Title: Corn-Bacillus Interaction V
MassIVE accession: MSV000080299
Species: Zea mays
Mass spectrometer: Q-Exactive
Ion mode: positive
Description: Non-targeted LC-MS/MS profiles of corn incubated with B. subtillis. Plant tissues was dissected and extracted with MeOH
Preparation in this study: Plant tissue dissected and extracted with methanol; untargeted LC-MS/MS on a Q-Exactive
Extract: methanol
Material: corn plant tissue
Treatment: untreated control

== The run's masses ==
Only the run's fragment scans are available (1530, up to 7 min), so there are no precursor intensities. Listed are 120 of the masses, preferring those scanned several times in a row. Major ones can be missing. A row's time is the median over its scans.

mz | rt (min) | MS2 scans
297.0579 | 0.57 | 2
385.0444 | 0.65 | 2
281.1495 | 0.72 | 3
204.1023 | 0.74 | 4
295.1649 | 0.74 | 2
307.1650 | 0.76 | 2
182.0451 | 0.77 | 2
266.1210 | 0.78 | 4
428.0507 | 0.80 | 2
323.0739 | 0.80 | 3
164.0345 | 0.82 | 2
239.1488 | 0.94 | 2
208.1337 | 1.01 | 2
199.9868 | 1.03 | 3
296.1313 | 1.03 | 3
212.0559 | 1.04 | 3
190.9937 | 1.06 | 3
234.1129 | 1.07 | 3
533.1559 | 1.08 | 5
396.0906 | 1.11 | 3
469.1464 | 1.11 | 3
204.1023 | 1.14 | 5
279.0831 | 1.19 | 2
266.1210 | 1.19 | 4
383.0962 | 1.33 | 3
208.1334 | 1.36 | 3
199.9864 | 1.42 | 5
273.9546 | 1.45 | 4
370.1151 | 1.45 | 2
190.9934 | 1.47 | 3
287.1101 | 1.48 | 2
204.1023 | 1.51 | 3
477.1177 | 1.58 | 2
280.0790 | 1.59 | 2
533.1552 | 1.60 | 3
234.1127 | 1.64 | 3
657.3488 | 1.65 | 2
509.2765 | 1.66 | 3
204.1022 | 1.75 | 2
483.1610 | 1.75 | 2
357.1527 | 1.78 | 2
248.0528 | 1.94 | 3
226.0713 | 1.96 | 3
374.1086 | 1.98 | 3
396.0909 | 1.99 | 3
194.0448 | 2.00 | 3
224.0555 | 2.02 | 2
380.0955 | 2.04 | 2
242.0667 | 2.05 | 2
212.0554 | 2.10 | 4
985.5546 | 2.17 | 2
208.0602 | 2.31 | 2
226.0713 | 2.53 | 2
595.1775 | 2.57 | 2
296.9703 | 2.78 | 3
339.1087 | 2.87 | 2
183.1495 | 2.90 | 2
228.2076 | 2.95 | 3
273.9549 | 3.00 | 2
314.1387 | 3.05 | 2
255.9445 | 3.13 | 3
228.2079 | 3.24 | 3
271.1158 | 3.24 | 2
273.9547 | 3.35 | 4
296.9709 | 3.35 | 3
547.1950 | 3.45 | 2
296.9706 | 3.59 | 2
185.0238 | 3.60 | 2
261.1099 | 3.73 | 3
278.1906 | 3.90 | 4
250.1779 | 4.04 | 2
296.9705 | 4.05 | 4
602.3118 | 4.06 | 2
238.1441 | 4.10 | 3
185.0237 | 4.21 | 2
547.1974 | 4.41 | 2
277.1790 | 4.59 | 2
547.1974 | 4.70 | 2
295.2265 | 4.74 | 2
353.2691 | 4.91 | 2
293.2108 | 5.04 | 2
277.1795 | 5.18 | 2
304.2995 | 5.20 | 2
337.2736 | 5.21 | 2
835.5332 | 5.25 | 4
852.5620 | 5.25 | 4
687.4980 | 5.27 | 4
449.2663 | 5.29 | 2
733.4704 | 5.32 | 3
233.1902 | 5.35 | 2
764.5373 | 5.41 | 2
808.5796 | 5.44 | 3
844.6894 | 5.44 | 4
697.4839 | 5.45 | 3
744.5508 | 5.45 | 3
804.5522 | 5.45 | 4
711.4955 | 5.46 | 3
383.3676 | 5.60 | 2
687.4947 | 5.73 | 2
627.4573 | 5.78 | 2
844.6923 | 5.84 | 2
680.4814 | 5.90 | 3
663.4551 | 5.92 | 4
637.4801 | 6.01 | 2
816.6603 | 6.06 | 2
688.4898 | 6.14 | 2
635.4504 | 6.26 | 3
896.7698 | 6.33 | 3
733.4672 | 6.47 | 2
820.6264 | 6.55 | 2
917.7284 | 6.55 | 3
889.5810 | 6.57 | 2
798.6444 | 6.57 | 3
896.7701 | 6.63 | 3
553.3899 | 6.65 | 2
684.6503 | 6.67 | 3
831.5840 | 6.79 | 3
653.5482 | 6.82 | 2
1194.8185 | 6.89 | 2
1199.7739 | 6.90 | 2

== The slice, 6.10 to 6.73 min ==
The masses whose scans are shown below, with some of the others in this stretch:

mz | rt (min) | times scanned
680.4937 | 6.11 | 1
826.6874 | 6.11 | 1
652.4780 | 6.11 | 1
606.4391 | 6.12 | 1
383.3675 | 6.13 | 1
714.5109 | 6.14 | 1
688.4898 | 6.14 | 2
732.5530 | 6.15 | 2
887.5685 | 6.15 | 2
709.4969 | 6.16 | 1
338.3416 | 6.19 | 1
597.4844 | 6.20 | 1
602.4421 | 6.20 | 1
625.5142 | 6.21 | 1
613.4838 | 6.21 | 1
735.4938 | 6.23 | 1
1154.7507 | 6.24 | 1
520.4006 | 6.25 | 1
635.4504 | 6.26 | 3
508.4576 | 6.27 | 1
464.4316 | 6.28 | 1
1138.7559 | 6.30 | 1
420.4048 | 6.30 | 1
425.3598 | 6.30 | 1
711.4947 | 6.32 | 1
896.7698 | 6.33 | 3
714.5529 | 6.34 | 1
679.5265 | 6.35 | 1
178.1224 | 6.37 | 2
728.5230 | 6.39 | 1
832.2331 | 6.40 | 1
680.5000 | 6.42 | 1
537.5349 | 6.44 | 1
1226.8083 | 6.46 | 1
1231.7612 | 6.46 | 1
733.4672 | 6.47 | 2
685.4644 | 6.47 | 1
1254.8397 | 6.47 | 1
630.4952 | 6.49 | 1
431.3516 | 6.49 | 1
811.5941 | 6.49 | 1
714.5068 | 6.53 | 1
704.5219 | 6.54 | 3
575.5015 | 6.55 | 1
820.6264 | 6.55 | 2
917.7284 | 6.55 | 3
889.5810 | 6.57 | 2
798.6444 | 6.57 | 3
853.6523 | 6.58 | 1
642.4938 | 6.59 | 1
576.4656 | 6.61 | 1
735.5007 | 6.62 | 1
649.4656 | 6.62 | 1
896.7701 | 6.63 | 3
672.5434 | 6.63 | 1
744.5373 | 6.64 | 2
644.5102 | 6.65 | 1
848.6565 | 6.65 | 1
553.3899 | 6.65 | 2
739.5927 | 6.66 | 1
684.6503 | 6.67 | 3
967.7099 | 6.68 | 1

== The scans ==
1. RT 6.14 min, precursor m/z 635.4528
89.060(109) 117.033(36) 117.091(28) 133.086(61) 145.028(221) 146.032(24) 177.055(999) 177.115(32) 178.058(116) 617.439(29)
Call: [M+H]+ of C37H62O8; a weak lead is COc1cc(C=CC(=O)OCCCCCCCCCCCCCCCCCCCCCCCC(=O)OCC(O)CO)ccc1O or something close to it. (p = 0.52). Likely class: Cinnamic acids and derivatives.
Peak assignments: 145.028 C9H5O2+; 177.055 C10H9O3+
Chance of each structure for C37H62O8 [M+H]+: COc1cc(C=CC(=O)OCCCCCCCCCCCCCCCCCCCCCCCC(=O)OCC(O)CO)ccc1O (0.24); COc1cc(C=CC(=O)OCC(O)COC(=O)CCCCCCCCCCCCCCCCCCCCCCCO)ccc1O (in silico) (0.03); something else (0.73)

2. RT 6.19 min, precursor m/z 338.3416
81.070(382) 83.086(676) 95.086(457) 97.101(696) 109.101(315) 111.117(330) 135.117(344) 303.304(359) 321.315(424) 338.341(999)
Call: C22H44NO+; most likely C22H43NO as [M+H]+. No structure assigned. (p = 0.98). Likely class: Fatty Acyls.
Peak assignments: 81.070 C6H9+; 83.086 C6H11+; 95.086 C7H11+; 97.101 C7H13+; 109.101 C8H13+; 111.117 C8H15+; 135.117 C10H15+; 303.304 C22H39+ loss of H2O + NH3; 321.315 C22H41O+ loss of NH3; 338.341 C22H44NO+ (precursor)

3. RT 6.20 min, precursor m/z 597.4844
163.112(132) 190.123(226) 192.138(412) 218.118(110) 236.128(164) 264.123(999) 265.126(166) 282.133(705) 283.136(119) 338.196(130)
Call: Tentative composition C39H65O4+. This scan alone may not settle the call. Some main peaks are unassigned, so the spectrum may be mixed.

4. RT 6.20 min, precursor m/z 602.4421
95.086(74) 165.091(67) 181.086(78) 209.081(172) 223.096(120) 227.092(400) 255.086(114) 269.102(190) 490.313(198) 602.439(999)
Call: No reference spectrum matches. No formula scored well. By mass alone: 95.086 C7H11+.

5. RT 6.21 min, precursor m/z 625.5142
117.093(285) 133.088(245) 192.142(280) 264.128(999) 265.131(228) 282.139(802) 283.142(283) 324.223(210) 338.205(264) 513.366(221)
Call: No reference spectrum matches. No formula scored well.

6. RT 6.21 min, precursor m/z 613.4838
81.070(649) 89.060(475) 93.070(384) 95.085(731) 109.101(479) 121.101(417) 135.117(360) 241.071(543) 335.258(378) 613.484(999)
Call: Tentative composition C39H65O5+.
Peak assignments: 81.070 C6H9+; 93.070 C7H9+; 95.085 C7H11+; 109.101 C8H13+; 121.101 C9H13+; 135.117 C10H15+; 335.258 C21H35O3+; 613.484 C39H65O5+ (precursor)

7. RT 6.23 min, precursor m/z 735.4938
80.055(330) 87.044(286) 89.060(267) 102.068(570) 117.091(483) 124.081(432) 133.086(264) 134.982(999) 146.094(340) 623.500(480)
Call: Tentative composition C40H73NaO8P+. This ion alone may not settle the call. (p = 0.84).
Peak assignments: 87.044 C4H7O2+; 117.091 C6H13O2+; 134.982 CH5NaO4P+

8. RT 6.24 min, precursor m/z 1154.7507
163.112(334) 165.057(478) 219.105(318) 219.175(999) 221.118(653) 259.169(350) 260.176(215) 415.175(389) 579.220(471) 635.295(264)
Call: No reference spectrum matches. No formula scored well. By mass alone: 163.112 C11H15O+.

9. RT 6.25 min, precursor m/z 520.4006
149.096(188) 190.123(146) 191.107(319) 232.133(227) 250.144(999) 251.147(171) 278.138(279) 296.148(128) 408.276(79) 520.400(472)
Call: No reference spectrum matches. Tentative formulas, best first: C31H54NO5+ 0.76. Assuming C31H54NO5+: assigned product ions: 408.276 C23H38NO5+, 296.148 C15H22NO5+, 278.138 C15H20NO4+, 250.144 C14H20NO3+, 232.133 C14H18NO2+, 191.107 C12H15O2+, 190.123 C12H16NO+, 149.096 C10H13O+.

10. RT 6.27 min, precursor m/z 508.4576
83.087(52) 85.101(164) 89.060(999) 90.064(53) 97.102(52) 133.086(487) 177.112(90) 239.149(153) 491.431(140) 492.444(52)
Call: [M+NH4]+ of C28H58O6; a weak lead is 2-[2-[2-[2-(2-octadecoxyethoxy)ethoxy]ethoxy]ethoxy]ethanol, CCCCCCCCCCCCCCCCCCOCCOCCOCCOCCOCCO or something close to it. (p = 0.60). Likely class: Organooxygen compounds.
Peak assignments: 83.087 C6H11+; 85.101 C6H13+; 97.102 C7H13+; 239.149 C10H23O6+; 491.431 C28H59O6+ loss of NH3

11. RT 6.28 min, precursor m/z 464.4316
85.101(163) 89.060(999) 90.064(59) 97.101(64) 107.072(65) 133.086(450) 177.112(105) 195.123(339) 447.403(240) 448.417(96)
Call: [M+NH4]+ of C26H54O5; a weak lead is 2-[2-[2-(2-octadecoxyethoxy)ethoxy]ethoxy]ethanol, CCCCCCCCCCCCCCCCCCOCCOCCOCCOCCO or something close to it. (p = 0.69). Likely class: Organooxygen compounds.
Peak assignments: 85.101 C6H13+; 97.101 C7H13+; 195.123 C8H19O5+; 447.403 C26H55O5+ loss of NH3

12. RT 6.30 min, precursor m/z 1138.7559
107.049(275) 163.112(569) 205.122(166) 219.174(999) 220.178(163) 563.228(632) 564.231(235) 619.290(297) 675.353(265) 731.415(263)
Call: Tentative composition C69H104NO12+. (p = 0.55).
Peak assignments: 107.049 C7H7O+; 163.112 C11H15O+; 205.122 C13H17O2+; 219.174 C15H23O+; 675.353 C40H51O9+; 731.415 C44H59O9+
Chance of each structure for C69H100O12 [M+NH4]+: CC(C)(C)c1cc(CCC(=O)OC(OC(=O)CCc2cc(C(C)(C)C)c(O)c(C(C)(C)C)c2)(OC(=O)CCc2cc(C(C)(C)C)c(O)c(C(C)(C)C)c2)OC(=O)CCc2cc(C(C)(C)C)c(O)c(C(C)(C)C)c2)cc(C(C)(C)C)c1O (0.11); CC(C)(C)c1cc(CCC(=O)OCC(COC(=O)CCc2cc(C(C)(C)C)c(O)c(C(C)(C)C)c2)(COC(=O)CCc2cc(C(C)(C)C)c(O)c(C(C)(C)C)c2)COC(=O)CCc2cc(C(C)(C)C)c(O)c(C(C)(C)C)c2)ccc1O (0.09); something else (0.80)

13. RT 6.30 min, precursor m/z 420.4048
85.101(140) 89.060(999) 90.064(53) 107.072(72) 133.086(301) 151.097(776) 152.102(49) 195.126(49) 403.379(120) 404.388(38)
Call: [M+NH4]+ of C24H50O4; a weak lead is 2-[2-(2-octadecoxyethoxy)ethoxy]ethanol, CCCCCCCCCCCCCCCCCCOCCOCCOCCO or something close to it. (p = 0.66). Likely class: Organooxygen compounds.
Peak assignments: 85.101 C6H13+; 151.097 C6H15O4+; 403.379 C24H51O4+ loss of NH3

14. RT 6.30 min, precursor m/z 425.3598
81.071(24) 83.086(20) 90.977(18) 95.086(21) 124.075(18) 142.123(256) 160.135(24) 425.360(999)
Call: Comes out with scan 13, and together they fit one molecule, C24H50O4, as [M+NH4]+ there and [M+Na]+ here. That would make the ion C24H50NaO4+.

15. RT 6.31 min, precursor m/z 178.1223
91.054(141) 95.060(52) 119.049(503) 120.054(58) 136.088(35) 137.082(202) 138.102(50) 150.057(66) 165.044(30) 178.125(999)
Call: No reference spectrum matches. No formula scored well. Neutral losses: C3H9N to 119.049. By mass alone: 91.054 C7H7+.

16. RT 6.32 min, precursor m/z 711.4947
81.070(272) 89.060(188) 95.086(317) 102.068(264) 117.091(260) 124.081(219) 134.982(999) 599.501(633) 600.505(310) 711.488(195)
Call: Tentative composition C40H72O8P+. (p = 0.76).
Peak assignments: 81.070 C6H9+; 95.086 C7H11+; 117.091 C6H13O2+; 599.501 C39H67O4+

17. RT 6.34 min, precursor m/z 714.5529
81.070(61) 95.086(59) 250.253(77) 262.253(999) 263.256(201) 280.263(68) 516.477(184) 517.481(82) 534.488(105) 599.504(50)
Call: A weak lead: HexCer 34:2;O3, C40H75NO9, [M+H]+. (p = 0.51).
Peak assignments: 81.070 C6H9+; 95.086 C7H11+; 250.253 C17H32N+; 262.253 C18H32N+; 280.263 C18H34NO+; 516.477 C34H62NO2+; 534.488 C34H64NO3+; 599.504 C39H67O4+

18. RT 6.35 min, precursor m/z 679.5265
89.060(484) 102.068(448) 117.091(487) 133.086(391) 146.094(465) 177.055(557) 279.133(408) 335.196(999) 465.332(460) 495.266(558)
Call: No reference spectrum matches. No formula scored well. By mass alone: 89.060 C4H9O2+.

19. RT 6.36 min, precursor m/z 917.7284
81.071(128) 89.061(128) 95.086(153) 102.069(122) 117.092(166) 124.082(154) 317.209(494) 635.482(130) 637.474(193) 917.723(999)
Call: Tentative composition C57H98NaO7+.
Peak assignments: 81.071 C6H9+; 95.086 C7H11+; 317.209 C18H30NaO3+; 917.723 C57H98NaO7+ (precursor)

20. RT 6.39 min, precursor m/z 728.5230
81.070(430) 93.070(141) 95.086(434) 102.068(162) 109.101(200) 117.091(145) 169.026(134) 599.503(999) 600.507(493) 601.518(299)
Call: Likely CCCCCC=CCC=CCCCCCCCC(=O)OCC(COP(=O)(O)OC)OC(=O)CCCCCCCC=CCC=CCCCCC or a close isomer (C40H71O8P, [M+NH4]+). (p = 0.70).
Peak assignments: 81.070 C6H9+; 93.070 C7H9+; 95.086 C7H11+; 109.101 C8H13+; 117.091 C6H13O2+; 169.026 C4H10O5P+; 599.503 C39H67O4+; 601.518 C39H69O4+

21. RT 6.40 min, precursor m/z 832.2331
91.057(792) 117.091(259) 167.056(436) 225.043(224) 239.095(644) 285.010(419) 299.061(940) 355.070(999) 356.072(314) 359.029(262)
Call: Likely siloxane background ion. (p = 0.95)

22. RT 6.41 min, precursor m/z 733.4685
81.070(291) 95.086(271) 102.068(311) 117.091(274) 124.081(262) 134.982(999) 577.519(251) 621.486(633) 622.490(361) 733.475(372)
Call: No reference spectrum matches. No formula scored well. By mass alone: 95.086 C7H11+, 81.070 C6H9+.

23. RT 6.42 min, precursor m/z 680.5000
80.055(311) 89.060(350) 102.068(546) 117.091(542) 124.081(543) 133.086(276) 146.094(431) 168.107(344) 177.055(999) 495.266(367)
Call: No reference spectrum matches. No formula scored well. By mass alone: 89.060 C4H9O2+.

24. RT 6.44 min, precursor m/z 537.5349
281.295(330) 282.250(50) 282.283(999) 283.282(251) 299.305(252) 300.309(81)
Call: Tentative composition C34H69N2O2+. This spectrum alone may not be enough to confirm it. Some main peaks are unassigned, so the spectrum may be mixed.

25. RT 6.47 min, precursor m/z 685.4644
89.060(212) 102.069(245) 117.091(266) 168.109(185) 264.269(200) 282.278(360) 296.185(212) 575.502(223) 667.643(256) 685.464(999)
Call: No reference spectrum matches. No formula scored well. By mass alone: 89.060 C4H9O2+.

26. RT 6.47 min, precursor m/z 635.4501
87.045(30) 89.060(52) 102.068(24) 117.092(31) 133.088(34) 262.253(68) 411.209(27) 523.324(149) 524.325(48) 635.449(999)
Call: Tentative composition C35H64NaO8+. This scan alone may not settle the call.

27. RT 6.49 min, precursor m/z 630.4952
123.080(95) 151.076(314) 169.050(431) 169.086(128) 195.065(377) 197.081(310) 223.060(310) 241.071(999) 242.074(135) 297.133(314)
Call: C35H68NO8+; most likely C35H64O8 as [M+NH4]+. No structure assigned. (p = 0.80).
Peak assignments: 123.080 C8H11O+; 151.076 C9H11O2+; 169.050 C8H9O4+; 169.086 C9H13O3+; 195.065 C10H11O4+; 197.081 C10H13O4+; 223.060 C11H11O5+; 241.071 C11H13O6+; 297.133 C15H21O6+

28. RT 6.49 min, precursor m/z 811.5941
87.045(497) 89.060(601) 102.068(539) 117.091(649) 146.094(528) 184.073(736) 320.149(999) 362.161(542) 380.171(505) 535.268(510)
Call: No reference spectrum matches. No formula scored well. By mass alone: 89.060 C4H9O2+, 87.045 C4H7O2+.

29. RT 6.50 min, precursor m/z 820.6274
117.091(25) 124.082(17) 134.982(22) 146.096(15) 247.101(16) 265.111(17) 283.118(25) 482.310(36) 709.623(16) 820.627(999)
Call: Tentative composition C48H87NO7P+. This scan alone may not settle the call.

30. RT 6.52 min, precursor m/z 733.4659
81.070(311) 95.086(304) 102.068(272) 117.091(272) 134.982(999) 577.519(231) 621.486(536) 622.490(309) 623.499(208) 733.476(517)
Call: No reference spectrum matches. No formula scored well. By mass alone: 95.086 C7H11+, 81.070 C6H9+.

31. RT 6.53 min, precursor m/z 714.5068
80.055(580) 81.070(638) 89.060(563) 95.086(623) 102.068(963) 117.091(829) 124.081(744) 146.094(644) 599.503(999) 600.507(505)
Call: Tentative composition C39H73NO8P+. (p = 0.83).
Peak assignments: 81.070 C6H9+; 95.086 C7H11+; 117.091 C6H13O2+

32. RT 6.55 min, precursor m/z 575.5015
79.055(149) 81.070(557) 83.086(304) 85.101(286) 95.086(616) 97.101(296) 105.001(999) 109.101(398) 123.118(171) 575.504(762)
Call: Tentative composition C37H67O4+. This spectrum alone may not be enough to confirm it. (p = 0.53).
Peak assignments: 79.055 C6H7+; 81.070 C6H9+; 83.086 C6H11+; 85.101 C6H13+; 95.086 C7H11+; 97.101 C7H13+; 109.101 C8H13+; 575.504 C37H67O4+ (precursor)

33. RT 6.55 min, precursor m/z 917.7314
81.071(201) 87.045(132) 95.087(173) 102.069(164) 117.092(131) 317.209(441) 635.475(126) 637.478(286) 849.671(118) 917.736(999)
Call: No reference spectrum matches. No formula scored well. Neutral losses: C5H8 to 849.671. By mass alone: 95.087 C7H11+, 87.045 C4H7O2+, 81.071 C6H9+.

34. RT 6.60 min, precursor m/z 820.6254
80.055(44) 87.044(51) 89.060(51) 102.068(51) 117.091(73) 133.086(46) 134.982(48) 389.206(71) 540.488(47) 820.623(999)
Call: Tentative composition C48H87NO7P+. This scan alone may not settle the call. (p = 0.73).
Peak assignments: 87.044 C4H7O2+; 117.091 C6H13O2+; 389.206 C19H34O6P+; 820.623 C48H87NO7P+ (precursor)

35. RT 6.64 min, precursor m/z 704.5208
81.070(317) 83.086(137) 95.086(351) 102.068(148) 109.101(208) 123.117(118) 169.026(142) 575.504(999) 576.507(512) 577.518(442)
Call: C38H75NO8P+; most likely C38H71O8P as [M+NH4]+. No structure assigned. (p = 0.93). Likely class: Glycerophospholipids.
Peak assignments: 81.070 C6H9+; 83.086 C6H11+; 95.086 C7H11+; 109.101 C8H13+; 123.117 C9H15+; 169.026 C4H10O5P+; 575.504 C37H67O4+; 577.518 C37H69O4+

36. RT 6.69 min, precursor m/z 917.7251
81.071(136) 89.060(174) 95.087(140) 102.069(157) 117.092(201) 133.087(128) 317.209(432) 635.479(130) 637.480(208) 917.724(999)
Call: Tentative composition C57H98NaO7+.
Peak assignments: 81.071 C6H9+; 95.087 C7H11+; 317.209 C18H30NaO3+; 917.724 C57H98NaO7+ (precursor)

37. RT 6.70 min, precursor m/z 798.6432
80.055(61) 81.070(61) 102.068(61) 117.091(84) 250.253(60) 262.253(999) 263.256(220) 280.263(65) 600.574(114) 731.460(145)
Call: A weak lead: HexCer 40:2;O3, C46H87NO9, [M+H]+. This scan alone may not settle the call. (p = 0.56).
Peak assignments: 81.070 C6H9+; 117.091 C6H13O2+; 250.253 C17H32N+; 262.253 C18H32N+; 280.263 C18H34NO+; 600.574 C40H74NO2+

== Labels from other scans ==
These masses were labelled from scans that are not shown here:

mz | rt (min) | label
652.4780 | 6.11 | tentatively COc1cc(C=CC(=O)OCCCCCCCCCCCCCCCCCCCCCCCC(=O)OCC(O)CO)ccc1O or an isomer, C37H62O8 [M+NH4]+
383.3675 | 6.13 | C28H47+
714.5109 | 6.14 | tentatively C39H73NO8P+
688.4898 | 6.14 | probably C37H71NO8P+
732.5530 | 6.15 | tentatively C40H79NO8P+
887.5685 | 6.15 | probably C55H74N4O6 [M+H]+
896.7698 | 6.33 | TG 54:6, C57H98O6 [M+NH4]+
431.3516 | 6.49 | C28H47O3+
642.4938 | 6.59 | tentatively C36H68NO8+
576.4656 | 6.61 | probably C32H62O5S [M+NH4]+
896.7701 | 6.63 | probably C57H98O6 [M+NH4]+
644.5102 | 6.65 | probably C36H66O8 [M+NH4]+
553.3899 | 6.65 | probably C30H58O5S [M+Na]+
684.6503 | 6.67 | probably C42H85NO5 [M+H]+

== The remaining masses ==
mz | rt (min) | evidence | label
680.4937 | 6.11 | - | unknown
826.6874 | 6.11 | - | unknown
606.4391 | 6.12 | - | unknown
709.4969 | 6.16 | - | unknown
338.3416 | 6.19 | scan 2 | probably C22H43NO [M+H]+
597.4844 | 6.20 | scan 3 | tentatively C39H65O4+ (the spectrum may be mixed)
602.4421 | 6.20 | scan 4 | unknown
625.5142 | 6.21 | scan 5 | unknown
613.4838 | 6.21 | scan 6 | tentatively C39H65O5+
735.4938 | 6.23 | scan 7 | tentatively C40H73NaO8P+
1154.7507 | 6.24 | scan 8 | unknown
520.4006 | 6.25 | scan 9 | unknown
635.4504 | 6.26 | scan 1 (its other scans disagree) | tentatively COc1cc(C=CC(=O)OCCCCCCCCCCCCCCCCCCCCCCCC(=O)OCC(O)CO)ccc1O or an isomer, C37H62O8 [M+H]+
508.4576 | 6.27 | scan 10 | tentatively 2-[2-[2-[2-(2-octadecoxyethoxy)ethoxy]ethoxy]ethoxy]ethanol or an isomer, C28H58O6 [M+NH4]+, usually a lab contaminant
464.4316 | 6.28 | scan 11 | tentatively 2-[2-[2-(2-octadecoxyethoxy)ethoxy]ethoxy]ethanol or an isomer, C26H54O5 [M+NH4]+, usually a lab contaminant
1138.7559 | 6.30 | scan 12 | tentatively C69H104NO12+
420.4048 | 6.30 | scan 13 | tentatively 2-[2-(2-octadecoxyethoxy)ethoxy]ethanol or an isomer, C24H50O4 [M+NH4]+, usually a lab contaminant
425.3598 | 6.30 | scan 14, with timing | probably [M+Na]+ of the molecule that gives 420.4048 (tentatively 2-[2-(2-octadecoxyethoxy)ethoxy]ethanol or an isomer), usually a lab contaminant
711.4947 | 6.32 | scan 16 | tentatively C40H72O8P+
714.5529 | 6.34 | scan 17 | tentatively HexCer 34:2;O3, C40H75NO9 [M+H]+
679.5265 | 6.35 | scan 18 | unknown
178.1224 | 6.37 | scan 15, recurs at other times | unknown (perhaps background, or a peak's tail)
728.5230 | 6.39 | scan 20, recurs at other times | likely CCCCCC=CCC=CCCCCCCCC(=O)OCC(COP(=O)(O)OC)OC(=O)CCCCCCCC=CCC=CCCCCC or an isomer, C40H71O8P [M+NH4]+ (perhaps background, or a peak's tail)
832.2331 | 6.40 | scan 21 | probably a siloxane background ion
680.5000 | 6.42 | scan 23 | unknown
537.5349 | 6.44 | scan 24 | tentatively C34H69N2O2+ (the spectrum may be mixed)
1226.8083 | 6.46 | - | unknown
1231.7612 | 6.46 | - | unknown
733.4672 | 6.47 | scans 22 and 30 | unknown
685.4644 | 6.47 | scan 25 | unknown
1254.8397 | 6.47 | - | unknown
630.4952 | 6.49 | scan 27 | probably C35H64O8 [M+NH4]+
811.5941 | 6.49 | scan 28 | unknown
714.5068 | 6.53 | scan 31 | tentatively C39H73NO8P+
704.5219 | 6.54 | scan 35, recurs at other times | probably C38H71O8P [M+NH4]+ (perhaps background, or a peak's tail)
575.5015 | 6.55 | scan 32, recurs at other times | tentatively C37H67O4+ (perhaps background, or a peak's tail)
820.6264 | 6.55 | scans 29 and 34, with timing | tentatively C48H87NO7P+, though it may just be [M+Na]+ of the molecule that gives 798.6444 (tentatively HexCer 40:2;O3)
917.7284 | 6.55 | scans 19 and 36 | tentatively C57H98NaO7+
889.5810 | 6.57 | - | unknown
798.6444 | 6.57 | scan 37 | tentatively HexCer 40:2;O3, C46H87NO9 [M+H]+
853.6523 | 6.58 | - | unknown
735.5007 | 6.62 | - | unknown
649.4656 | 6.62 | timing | probably [M+Na]+ of the molecule that gives 644.5102 (C36H66O8)
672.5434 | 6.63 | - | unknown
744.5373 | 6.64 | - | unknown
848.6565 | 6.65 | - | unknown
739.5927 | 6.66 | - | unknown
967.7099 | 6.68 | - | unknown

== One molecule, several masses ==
- At 6.30 min, 2 masses probably come from one molecule, tentatively 2-[2-(2-octadecoxyethoxy)ethoxy]ethanol or an isomer (C24H50O4), usually a lab contaminant: 420.4048 [M+NH4]+ and 425.3598 [M+Na]+.
- At 6.65 min, 2 masses probably come from one molecule, C36H66O8: 644.5102 [M+NH4]+ and 649.4656 [M+Na]+.